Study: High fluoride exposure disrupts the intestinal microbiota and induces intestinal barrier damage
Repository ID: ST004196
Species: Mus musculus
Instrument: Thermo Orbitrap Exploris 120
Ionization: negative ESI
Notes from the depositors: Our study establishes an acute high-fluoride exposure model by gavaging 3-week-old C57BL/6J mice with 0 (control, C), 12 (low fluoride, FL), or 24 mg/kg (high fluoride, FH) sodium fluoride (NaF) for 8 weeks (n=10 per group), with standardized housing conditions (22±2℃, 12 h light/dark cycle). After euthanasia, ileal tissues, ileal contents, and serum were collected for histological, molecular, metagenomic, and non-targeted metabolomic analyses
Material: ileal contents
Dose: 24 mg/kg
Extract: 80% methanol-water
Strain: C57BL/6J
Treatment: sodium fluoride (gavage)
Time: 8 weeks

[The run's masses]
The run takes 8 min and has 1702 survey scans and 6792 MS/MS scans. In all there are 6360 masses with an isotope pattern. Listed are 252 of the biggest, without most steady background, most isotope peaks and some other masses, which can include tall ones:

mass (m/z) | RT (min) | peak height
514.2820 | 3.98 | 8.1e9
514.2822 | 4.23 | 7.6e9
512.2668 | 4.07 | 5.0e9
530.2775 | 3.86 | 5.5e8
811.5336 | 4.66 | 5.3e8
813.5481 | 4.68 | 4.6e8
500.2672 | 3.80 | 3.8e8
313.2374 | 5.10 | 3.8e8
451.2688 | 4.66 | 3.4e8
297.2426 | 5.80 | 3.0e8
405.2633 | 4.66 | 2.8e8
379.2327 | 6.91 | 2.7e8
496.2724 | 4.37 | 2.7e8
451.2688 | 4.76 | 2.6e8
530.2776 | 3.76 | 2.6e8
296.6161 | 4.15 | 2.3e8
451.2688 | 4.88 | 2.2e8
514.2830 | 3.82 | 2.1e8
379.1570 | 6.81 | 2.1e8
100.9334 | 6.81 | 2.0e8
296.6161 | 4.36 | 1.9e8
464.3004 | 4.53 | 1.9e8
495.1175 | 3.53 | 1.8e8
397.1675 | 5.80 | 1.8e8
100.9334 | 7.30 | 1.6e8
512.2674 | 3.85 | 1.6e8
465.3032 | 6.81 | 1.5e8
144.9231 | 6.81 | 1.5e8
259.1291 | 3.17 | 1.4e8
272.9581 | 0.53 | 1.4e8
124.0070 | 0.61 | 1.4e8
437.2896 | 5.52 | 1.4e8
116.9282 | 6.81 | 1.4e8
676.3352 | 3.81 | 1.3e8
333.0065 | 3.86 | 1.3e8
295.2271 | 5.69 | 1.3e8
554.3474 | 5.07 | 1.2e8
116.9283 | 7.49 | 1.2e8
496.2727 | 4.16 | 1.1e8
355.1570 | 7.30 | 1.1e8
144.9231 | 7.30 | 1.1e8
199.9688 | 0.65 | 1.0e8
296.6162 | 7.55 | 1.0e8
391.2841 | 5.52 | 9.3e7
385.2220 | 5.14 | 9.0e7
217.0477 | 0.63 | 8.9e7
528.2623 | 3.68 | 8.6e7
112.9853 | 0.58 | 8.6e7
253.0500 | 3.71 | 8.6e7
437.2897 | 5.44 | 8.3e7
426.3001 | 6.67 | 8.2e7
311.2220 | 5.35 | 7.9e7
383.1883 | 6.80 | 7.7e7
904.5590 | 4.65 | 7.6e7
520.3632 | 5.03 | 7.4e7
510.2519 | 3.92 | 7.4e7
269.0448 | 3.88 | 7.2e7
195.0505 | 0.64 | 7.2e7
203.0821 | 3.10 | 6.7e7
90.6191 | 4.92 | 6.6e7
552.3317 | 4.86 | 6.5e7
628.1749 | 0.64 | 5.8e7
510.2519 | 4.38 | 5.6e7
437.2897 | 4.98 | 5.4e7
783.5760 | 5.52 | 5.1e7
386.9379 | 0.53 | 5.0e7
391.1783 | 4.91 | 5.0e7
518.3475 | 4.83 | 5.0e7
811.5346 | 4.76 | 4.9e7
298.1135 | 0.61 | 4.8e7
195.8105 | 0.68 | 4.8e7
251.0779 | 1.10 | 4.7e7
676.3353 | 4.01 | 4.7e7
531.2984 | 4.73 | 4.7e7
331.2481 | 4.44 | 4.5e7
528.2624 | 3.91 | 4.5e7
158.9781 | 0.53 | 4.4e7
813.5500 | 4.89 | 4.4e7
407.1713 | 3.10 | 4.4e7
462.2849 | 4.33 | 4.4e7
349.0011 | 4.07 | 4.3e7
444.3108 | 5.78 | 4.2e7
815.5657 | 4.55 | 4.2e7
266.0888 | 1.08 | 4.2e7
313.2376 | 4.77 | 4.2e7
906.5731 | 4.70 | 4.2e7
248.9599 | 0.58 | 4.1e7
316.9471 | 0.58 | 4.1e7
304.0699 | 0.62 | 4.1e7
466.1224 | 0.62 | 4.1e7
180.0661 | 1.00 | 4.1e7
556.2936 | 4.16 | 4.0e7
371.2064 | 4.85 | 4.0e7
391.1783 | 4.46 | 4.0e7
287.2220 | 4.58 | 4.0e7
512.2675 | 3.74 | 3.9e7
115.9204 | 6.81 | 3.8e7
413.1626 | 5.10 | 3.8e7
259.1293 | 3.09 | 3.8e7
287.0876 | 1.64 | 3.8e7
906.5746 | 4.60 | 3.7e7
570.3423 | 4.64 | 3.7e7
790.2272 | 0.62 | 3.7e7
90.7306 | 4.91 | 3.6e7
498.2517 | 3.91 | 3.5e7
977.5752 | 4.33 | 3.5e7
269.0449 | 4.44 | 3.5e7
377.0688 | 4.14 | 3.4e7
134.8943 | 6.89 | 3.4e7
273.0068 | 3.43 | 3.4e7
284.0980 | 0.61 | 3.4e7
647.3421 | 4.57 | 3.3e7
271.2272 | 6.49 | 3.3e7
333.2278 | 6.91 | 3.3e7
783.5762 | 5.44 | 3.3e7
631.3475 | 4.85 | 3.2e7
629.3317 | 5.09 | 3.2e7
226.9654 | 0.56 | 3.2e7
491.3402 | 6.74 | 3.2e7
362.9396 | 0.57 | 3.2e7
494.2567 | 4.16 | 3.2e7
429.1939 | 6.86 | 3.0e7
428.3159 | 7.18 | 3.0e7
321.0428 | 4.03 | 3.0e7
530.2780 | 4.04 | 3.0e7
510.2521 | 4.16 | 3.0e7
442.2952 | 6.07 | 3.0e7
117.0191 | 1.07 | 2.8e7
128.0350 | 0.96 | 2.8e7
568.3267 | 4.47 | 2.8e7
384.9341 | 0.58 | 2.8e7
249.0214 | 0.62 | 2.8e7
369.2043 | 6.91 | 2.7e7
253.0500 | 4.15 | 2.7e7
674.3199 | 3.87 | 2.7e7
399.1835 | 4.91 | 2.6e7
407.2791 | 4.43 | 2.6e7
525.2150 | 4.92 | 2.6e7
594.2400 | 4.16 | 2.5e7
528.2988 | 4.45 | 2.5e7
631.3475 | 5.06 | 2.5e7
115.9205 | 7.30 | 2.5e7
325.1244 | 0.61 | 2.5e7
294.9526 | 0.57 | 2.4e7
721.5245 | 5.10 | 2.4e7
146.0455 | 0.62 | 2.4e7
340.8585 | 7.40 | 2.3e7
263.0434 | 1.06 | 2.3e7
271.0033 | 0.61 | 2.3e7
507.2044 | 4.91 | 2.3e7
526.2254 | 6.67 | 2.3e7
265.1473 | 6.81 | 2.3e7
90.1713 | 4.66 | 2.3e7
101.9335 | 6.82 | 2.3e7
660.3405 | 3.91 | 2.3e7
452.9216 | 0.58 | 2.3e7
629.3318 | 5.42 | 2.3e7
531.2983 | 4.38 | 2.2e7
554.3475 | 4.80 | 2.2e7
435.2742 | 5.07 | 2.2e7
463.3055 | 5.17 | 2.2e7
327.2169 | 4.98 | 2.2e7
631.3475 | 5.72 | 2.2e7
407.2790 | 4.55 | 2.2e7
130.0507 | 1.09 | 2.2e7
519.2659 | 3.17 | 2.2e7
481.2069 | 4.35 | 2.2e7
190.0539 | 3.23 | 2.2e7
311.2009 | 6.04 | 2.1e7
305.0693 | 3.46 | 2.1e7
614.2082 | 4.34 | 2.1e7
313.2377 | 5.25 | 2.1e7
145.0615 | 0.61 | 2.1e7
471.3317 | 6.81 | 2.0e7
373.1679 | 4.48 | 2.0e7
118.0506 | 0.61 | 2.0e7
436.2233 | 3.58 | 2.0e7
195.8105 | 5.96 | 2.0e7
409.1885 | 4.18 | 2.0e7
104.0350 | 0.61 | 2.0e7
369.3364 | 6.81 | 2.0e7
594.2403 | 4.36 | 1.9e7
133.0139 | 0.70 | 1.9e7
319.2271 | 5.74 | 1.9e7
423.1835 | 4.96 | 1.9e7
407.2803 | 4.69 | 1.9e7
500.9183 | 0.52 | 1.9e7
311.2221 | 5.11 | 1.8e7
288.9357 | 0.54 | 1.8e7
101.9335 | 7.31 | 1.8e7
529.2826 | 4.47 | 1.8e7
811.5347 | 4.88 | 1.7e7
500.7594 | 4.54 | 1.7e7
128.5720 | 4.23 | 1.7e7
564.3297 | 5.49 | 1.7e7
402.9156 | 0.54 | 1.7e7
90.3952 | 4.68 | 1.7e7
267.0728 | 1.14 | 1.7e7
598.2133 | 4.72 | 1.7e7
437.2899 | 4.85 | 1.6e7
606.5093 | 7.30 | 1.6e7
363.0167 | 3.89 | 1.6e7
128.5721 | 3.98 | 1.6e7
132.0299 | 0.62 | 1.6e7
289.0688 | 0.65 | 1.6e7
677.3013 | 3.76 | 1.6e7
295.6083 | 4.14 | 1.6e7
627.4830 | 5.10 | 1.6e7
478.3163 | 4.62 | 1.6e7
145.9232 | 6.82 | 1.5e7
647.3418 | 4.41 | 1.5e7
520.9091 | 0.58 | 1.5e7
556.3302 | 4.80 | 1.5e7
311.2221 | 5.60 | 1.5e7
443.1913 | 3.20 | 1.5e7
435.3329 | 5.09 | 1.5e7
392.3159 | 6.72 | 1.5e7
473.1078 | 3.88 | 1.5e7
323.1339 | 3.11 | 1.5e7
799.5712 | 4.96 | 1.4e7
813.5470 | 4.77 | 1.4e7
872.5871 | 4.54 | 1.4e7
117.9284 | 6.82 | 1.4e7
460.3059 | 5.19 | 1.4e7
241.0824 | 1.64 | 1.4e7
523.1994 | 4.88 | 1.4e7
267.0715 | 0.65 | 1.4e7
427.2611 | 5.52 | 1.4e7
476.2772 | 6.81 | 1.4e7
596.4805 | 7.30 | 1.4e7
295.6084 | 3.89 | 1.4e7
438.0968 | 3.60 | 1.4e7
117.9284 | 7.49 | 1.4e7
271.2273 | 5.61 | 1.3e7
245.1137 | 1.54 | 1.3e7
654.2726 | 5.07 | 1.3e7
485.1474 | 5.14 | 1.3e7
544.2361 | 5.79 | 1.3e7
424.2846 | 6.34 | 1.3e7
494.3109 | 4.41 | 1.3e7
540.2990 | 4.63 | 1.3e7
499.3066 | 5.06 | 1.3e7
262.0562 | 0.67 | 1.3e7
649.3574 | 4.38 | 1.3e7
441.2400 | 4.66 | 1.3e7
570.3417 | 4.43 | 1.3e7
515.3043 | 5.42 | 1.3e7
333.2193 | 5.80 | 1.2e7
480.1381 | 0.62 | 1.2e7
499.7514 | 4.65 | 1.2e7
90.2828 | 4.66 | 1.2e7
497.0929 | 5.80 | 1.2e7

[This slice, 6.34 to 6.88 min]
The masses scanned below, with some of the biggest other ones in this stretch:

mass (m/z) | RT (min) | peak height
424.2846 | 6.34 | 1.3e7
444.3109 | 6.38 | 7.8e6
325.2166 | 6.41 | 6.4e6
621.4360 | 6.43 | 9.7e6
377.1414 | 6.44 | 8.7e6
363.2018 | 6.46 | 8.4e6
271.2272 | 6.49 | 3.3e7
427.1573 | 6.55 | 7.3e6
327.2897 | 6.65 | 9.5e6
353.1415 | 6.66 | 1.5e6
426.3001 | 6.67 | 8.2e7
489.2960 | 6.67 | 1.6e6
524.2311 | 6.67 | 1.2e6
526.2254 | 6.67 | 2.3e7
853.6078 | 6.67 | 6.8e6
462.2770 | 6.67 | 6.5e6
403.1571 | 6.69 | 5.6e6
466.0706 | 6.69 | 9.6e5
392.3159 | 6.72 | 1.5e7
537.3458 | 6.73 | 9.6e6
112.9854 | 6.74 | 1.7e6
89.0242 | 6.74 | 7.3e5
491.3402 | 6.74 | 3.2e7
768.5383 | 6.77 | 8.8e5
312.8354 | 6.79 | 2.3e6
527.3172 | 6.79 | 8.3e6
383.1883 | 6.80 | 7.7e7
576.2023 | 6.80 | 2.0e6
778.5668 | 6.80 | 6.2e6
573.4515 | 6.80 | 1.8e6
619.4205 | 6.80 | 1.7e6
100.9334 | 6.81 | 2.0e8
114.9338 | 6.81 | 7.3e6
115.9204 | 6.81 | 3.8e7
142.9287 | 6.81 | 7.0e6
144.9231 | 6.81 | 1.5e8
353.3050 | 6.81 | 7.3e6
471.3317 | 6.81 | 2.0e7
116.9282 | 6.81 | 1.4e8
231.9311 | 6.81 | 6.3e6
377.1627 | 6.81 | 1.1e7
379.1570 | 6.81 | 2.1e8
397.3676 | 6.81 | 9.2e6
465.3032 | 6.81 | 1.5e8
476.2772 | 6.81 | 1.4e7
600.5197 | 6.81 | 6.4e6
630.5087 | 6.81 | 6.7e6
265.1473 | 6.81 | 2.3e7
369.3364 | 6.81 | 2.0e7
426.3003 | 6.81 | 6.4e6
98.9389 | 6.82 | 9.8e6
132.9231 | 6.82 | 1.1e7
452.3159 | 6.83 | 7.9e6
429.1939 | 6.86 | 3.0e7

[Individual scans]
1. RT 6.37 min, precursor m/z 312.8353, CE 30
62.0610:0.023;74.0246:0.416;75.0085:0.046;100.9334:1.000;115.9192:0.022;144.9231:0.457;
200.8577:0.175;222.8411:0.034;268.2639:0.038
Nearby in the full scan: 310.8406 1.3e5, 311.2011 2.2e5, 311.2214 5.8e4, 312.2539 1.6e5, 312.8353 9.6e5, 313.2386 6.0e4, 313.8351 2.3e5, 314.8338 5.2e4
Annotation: Likely inorganic or metal-containing ion.

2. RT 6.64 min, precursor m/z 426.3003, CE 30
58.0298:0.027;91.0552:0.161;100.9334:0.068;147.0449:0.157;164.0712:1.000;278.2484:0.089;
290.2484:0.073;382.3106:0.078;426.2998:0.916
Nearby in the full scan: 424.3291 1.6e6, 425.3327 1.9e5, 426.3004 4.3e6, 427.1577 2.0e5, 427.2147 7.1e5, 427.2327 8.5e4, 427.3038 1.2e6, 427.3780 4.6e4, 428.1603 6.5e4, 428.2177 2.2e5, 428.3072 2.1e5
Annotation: Ion formula C27H40NO3-; adduct and structure open. Likely class: Carboxylic acids and derivatives.
Peaks:
m/z 426.2998 C27H40NO3- (precursor)
m/z 382.3106 C26H40NO- (loss of CO2)
m/z 290.2484 C19H32NO- (loss of C8H8O2)
m/z 278.2484 C18H32NO- (loss of C9H8O2)
m/z 164.0712 C9H10NO2-
m/z 147.0449 C9H7O2-
m/z 91.0552 C7H7-

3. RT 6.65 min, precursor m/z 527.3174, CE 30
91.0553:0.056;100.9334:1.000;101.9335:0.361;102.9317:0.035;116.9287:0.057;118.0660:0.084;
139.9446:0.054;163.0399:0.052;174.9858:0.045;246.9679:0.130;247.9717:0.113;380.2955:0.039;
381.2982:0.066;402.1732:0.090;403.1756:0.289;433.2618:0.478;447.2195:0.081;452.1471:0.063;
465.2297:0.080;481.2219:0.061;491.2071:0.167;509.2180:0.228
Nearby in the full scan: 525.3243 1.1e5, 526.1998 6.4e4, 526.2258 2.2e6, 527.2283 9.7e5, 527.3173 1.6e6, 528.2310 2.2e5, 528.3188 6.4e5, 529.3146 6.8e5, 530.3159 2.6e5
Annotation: Small ions: 118.0660 C8H8N-, 91.0553 C7H7-. Formula: undetermined. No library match.

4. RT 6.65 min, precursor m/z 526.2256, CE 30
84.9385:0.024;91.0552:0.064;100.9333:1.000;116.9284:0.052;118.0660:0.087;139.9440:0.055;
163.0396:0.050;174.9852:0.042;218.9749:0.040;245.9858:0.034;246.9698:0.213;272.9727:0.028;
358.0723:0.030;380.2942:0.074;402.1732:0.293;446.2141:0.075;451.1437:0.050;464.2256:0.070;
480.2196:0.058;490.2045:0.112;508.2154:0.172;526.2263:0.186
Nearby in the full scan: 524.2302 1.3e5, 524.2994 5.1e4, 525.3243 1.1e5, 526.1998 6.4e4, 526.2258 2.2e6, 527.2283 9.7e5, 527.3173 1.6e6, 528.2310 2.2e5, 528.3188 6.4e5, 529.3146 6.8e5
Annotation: Precursor loses H2O to 508.2154, 2 H2O to 490.2045. Small ions: 118.0660 C8H8N-, 91.0552 C7H7-. Formula: undetermined. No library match.

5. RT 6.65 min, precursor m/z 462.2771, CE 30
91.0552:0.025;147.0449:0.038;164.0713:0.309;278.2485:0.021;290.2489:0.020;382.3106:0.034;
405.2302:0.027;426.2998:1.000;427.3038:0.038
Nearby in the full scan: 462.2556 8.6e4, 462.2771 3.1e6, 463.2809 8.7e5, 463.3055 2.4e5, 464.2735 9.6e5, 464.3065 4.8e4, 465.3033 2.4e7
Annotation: Comes out with scan 2, and together they fit one molecule, C27H41NO3, as [M-H]- there and [M+Cl]- here. A weak lead: FA 18:2 amide of phenylalanine, C27H41NO3, [M+Cl]-.
Peaks:
m/z 426.2998 C27H40NO3- (loss of HCl)
m/z 164.0713 C9H10NO2-

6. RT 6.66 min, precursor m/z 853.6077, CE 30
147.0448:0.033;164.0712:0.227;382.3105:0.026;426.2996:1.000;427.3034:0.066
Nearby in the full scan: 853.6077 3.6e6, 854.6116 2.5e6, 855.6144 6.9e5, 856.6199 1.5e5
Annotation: Appears at about the same time as scan 5, and the two masses fit one molecule, C27H41NO3, as [M+Cl]- there and [2M-H]- here. So this ion is probably C54H81N2O6-.
Peaks:
m/z 426.2996 C27H40NO3-
m/z 164.0712 C9H10NO2-

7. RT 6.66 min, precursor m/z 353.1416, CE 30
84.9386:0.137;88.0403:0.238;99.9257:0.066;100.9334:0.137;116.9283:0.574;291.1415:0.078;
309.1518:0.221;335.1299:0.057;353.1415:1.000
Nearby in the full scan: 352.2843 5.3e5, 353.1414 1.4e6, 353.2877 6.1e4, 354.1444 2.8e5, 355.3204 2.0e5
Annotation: Precursor loses CO2 to 309.1518. Small ions: 88.0403 C3H6NO2-. Formula: undetermined. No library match.

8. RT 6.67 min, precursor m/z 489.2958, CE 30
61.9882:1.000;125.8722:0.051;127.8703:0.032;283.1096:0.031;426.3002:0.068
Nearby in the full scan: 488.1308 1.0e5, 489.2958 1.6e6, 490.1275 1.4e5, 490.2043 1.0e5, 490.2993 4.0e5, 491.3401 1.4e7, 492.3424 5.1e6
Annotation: Appears at about the same time as scan 5, and the two masses fit one molecule, C27H41NO3, as [M+Cl]- there and [M+NO3]- here. From this scan alone: Ion formula probably C29H43ClNO3-. What was isolated is the M+1 isotope of that ion.

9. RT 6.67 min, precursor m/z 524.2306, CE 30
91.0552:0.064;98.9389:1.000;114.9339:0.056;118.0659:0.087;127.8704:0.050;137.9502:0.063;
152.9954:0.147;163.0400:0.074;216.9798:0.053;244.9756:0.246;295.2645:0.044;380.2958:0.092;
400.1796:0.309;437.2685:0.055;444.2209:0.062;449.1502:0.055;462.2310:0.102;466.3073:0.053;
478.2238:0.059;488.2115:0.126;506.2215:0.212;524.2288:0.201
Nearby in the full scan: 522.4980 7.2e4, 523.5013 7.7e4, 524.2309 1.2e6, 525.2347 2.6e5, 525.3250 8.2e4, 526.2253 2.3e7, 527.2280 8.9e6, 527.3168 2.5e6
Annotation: Small ions: 118.0659 C8H8N-, 91.0552 C7H7-. Formula: undetermined. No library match.

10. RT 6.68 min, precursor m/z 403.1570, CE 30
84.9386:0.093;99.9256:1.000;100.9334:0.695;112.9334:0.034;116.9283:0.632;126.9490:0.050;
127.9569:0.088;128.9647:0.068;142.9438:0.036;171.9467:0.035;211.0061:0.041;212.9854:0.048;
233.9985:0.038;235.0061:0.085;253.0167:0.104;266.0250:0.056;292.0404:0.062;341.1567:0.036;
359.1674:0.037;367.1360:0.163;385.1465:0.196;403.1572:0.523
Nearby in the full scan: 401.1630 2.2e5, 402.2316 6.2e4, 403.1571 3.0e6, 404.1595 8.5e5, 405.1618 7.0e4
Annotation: Reads as iron adduct ion (FeC18H34NO3Cl-).

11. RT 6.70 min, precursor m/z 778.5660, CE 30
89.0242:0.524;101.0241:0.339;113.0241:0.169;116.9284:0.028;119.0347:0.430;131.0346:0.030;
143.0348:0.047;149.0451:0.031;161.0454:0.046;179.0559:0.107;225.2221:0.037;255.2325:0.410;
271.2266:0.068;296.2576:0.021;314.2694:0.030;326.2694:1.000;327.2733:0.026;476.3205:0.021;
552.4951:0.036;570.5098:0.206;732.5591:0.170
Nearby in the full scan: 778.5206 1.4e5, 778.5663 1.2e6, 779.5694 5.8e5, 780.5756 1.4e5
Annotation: Ion formula C41H80NO12-; adduct and structure open.
Peaks:
m/z 570.5098 C34H68NO5-
m/z 326.2694 C19H36NO3-
m/z 271.2266 C16H31O3-
m/z 255.2325 C16H31O2-
m/z 179.0559 C6H11O6-
m/z 161.0454 C6H9O5-
m/z 143.0348 C6H7O4-
m/z 119.0347 C4H7O4-
m/z 113.0241 C5H5O3-
m/z 101.0241 C4H5O3-
m/z 89.0242 C3H5O3-

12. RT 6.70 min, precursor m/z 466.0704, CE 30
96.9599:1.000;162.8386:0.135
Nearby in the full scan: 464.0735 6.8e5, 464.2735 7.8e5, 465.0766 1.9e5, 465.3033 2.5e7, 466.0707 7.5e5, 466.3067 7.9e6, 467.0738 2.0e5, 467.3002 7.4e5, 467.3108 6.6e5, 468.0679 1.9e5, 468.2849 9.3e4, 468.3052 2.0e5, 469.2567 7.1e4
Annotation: Likely inorganic or metal-containing ion. This scan alone may not settle the call. The spectrum may be mixed.

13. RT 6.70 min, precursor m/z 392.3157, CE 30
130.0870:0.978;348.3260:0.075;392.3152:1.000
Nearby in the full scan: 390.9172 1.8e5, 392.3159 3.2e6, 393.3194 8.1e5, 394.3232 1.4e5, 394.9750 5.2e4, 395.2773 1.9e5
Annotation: Probably FA 18:2 amide of leucine, C24H43NO3, as [M-H]-.
Peaks:
m/z 392.3152 C24H42NO3- (precursor)
m/z 348.3260 C23H42NO- (loss of CO2)
m/z 130.0870 C6H12NO2-

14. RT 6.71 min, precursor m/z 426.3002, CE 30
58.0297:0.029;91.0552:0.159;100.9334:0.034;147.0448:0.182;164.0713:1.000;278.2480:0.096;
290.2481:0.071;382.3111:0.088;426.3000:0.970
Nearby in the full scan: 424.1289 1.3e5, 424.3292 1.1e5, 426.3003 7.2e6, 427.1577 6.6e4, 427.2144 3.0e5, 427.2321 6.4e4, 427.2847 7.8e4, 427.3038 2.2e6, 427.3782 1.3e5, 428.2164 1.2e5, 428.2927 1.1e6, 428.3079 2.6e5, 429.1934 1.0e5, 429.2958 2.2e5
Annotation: Elutes with scan 5, and together they fit one molecule, C27H41NO3, as [M+Cl]- there and [M-H]- here. That would make the ion C27H40NO3-.
Peaks:
m/z 426.3000 C27H40NO3- (precursor)
m/z 382.3111 C26H40NO- (loss of CO2)
m/z 290.2481 C19H32NO- (loss of C8H8O2)
m/z 278.2480 C18H32NO- (loss of C9H8O2)
m/z 164.0713 C9H10NO2-
m/z 147.0448 C9H7O2-
m/z 91.0552 C7H7-

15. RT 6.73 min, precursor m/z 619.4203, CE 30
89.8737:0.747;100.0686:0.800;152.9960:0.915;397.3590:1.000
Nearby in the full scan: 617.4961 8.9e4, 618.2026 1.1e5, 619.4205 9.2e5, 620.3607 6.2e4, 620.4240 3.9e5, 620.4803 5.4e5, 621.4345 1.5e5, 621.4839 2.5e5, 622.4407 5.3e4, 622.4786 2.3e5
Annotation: Ion formula probably C36H59O8-. This scan alone may not settle the call.

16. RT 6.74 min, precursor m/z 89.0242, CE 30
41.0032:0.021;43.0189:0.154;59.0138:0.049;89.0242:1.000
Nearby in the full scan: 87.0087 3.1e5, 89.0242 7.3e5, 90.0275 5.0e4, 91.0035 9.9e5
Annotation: Ion formula C3H5O3-; adduct and structure open. Possibly formed in the source.
Peaks:
m/z 89.0242 C3H5O3- (precursor)
m/z 59.0138 C2H3O2- (loss of CH2O)
m/z 43.0189 C2H3O- (loss of CH2O2)
m/z 41.0032 C2HO- (loss of CH4O2)

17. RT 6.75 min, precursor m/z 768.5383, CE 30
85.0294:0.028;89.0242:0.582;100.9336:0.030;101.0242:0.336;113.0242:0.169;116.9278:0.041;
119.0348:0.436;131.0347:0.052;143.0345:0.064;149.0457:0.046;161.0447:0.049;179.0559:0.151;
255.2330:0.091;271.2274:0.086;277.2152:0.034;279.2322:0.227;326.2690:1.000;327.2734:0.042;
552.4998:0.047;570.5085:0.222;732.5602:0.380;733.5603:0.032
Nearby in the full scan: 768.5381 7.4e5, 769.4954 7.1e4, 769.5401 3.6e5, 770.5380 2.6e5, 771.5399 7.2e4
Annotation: C40H79ClNO10-; most likely C40H79NO10 as [M+Cl]-. No structure assigned.
Peaks:
m/z 732.5602 C40H78NO10- (loss of HCl)
m/z 570.5085 C34H68NO5- (loss of C6H11ClO5)
m/z 552.4998 C34H66NO4-
m/z 326.2690 C19H36NO3-
m/z 279.2322 C18H31O2-
m/z 271.2274 C16H31O3-
m/z 255.2330 C16H31O2-
m/z 179.0559 C6H11O6-
m/z 161.0447 C6H9O5-
m/z 149.0457 C5H9O5-
m/z 143.0345 C6H7O4-
m/z 131.0347 C5H7O4-
m/z 119.0348 C4H7O4-
m/z 113.0242 C5H5O3-
m/z 101.0242 C4H5O3-
m/z 89.0242 C3H5O3-

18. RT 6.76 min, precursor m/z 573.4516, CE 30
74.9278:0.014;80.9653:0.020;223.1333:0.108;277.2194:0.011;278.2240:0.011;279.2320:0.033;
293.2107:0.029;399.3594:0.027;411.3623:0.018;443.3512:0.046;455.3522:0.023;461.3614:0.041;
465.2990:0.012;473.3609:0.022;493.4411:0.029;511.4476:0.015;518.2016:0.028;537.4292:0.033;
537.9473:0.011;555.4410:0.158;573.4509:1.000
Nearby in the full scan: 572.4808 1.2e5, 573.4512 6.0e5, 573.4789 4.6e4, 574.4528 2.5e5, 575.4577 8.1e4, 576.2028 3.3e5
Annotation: C36H61O5-; most likely C36H62O5 as [M-H]-. No structure assigned. Likely class: Fatty Acyls.
Peaks:
m/z 573.4509 C36H61O5- (precursor)
m/z 555.4410 C36H59O4- (loss of H2O)
m/z 537.4292 C36H57O3- (loss of 2 H2O)
m/z 493.4411 C35H57O- (loss of CH4O4)
m/z 461.3614 C29H49O4- (loss of C7H12O)
m/z 455.3522 C30H47O3- (loss of C6H14O2)
m/z 443.3512 C29H47O3- (loss of C7H14O2)
m/z 411.3623 C29H47O- (loss of C7H14O4)
m/z 293.2107 C18H29O3-
m/z 279.2320 C18H31O2-
m/z 223.1333 C13H19O3-

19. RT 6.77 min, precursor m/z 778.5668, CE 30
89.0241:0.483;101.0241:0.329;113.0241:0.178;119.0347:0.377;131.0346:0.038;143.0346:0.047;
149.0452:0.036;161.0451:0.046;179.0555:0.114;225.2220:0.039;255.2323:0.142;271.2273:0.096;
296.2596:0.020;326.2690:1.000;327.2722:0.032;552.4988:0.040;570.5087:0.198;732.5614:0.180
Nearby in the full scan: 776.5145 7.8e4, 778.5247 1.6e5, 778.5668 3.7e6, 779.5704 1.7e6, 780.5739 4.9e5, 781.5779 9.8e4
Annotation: Comes out with scan 17, and the two masses fit one molecule, C40H79NO10, as [M+Cl]- there and [M+HCOO]- here. The ion is then C41H80NO12-.
Peaks:
m/z 732.5614 C40H78NO10- (loss of CH2O2)
m/z 570.5087 C34H68NO5-
m/z 552.4988 C34H66NO4-
m/z 326.2690 C19H36NO3-
m/z 271.2273 C16H31O3-
m/z 255.2323 C16H31O2-
m/z 179.0555 C6H11O6-
m/z 161.0451 C6H9O5-
m/z 143.0346 C6H7O4-
m/z 119.0347 C4H7O4-
m/z 113.0241 C5H5O3-
m/z 101.0241 C4H5O3-
m/z 89.0241 C3H5O3-

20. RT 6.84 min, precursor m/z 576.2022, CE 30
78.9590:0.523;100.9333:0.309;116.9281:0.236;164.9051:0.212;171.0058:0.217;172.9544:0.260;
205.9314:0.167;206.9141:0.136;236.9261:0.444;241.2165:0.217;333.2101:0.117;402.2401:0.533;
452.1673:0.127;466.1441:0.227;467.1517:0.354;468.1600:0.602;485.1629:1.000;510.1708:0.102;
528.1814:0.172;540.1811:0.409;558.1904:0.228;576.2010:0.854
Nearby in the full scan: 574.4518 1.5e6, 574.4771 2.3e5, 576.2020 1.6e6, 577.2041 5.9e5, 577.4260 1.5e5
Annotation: Precursor loses 2 H2O to 540.1811. Ranked ion formulas (unconfirmed): C25H39NO10PS-, score 0.10. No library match.

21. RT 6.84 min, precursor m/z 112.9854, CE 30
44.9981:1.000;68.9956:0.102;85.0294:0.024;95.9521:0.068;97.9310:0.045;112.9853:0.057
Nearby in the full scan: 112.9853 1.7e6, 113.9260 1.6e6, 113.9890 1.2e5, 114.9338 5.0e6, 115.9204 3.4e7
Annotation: Ion formula probably C2F3O2-. Much of the strong signal is not assigned to this ion.

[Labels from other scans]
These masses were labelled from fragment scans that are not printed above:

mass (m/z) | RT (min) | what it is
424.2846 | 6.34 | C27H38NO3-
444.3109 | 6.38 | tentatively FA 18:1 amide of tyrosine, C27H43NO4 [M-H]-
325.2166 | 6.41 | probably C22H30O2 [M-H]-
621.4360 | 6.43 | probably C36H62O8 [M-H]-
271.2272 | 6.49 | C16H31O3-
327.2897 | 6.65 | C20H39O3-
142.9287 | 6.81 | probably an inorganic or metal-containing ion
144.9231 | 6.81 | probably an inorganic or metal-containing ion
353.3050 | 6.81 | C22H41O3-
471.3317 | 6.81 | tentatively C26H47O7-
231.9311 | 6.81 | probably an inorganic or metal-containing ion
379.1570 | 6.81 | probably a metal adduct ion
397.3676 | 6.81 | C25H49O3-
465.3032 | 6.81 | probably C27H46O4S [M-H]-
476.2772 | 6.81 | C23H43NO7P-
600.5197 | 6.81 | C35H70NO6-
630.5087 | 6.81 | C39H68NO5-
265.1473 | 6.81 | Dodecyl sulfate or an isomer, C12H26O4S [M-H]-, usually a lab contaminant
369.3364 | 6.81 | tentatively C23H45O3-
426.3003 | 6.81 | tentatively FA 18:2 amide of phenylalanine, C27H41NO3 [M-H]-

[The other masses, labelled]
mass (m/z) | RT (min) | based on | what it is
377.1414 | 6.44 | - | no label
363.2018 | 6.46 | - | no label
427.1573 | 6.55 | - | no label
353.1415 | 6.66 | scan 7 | no label
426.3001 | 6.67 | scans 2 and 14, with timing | probably [M-H]- of the molecule that gives 462.2770 (tentatively FA 18:2 amide of phenylalanine)
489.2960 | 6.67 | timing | probably [M+NO3]- of the molecule that gives 462.2770 (tentatively FA 18:2 amide of phenylalanine)
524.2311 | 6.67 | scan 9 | no label
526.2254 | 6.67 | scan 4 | no label
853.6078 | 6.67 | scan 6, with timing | probably [2M-H]- of the molecule that gives 462.2770 (tentatively FA 18:2 amide of phenylalanine)
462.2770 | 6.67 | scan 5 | tentatively FA 18:2 amide of phenylalanine, C27H41NO3 [M+Cl]-
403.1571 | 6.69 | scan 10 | probably an iron adduct ion
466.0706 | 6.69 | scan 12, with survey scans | probably an isotope peak of 464.0735
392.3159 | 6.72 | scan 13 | likely FA 18:2 amide of leucine, C24H43NO3 [M-H]-
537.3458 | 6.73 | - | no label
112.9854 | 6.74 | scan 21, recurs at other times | tentatively C2F3O2- (the spectrum may be mixed) (perhaps background, or a peak's tail)
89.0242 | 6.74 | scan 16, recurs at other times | C3H5O3- (perhaps background, or a peak's tail)
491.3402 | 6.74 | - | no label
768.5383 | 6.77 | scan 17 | probably C40H79NO10 [M+Cl]-
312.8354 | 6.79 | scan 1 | probably an inorganic or metal-containing ion
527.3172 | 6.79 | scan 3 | no label
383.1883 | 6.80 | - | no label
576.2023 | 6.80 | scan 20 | no label
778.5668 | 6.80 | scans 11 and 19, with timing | probably [M+HCOO]- of the molecule that gives 768.5383 (C40H79NO10)
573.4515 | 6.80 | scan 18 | probably C36H62O5 [M-H]-
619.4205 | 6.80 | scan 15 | tentatively C36H59O8-
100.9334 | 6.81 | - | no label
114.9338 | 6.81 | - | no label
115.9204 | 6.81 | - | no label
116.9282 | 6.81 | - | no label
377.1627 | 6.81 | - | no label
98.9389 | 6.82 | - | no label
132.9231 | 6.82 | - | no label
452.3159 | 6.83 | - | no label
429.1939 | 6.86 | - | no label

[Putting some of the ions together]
- At 6.67 min, 4 masses probably come from one molecule, tentatively FA 18:2 amide of phenylalanine (C27H41NO3): 462.2770 [M+Cl]-, 426.3001 [M-H]-, 489.2960 [M+NO3]- and 853.6078 [2M-H]-.
- At 6.77 min, 2 masses probably come from one molecule, C40H79NO10: 768.5383 [M+Cl]- and 778.5668 [M+HCOO]-.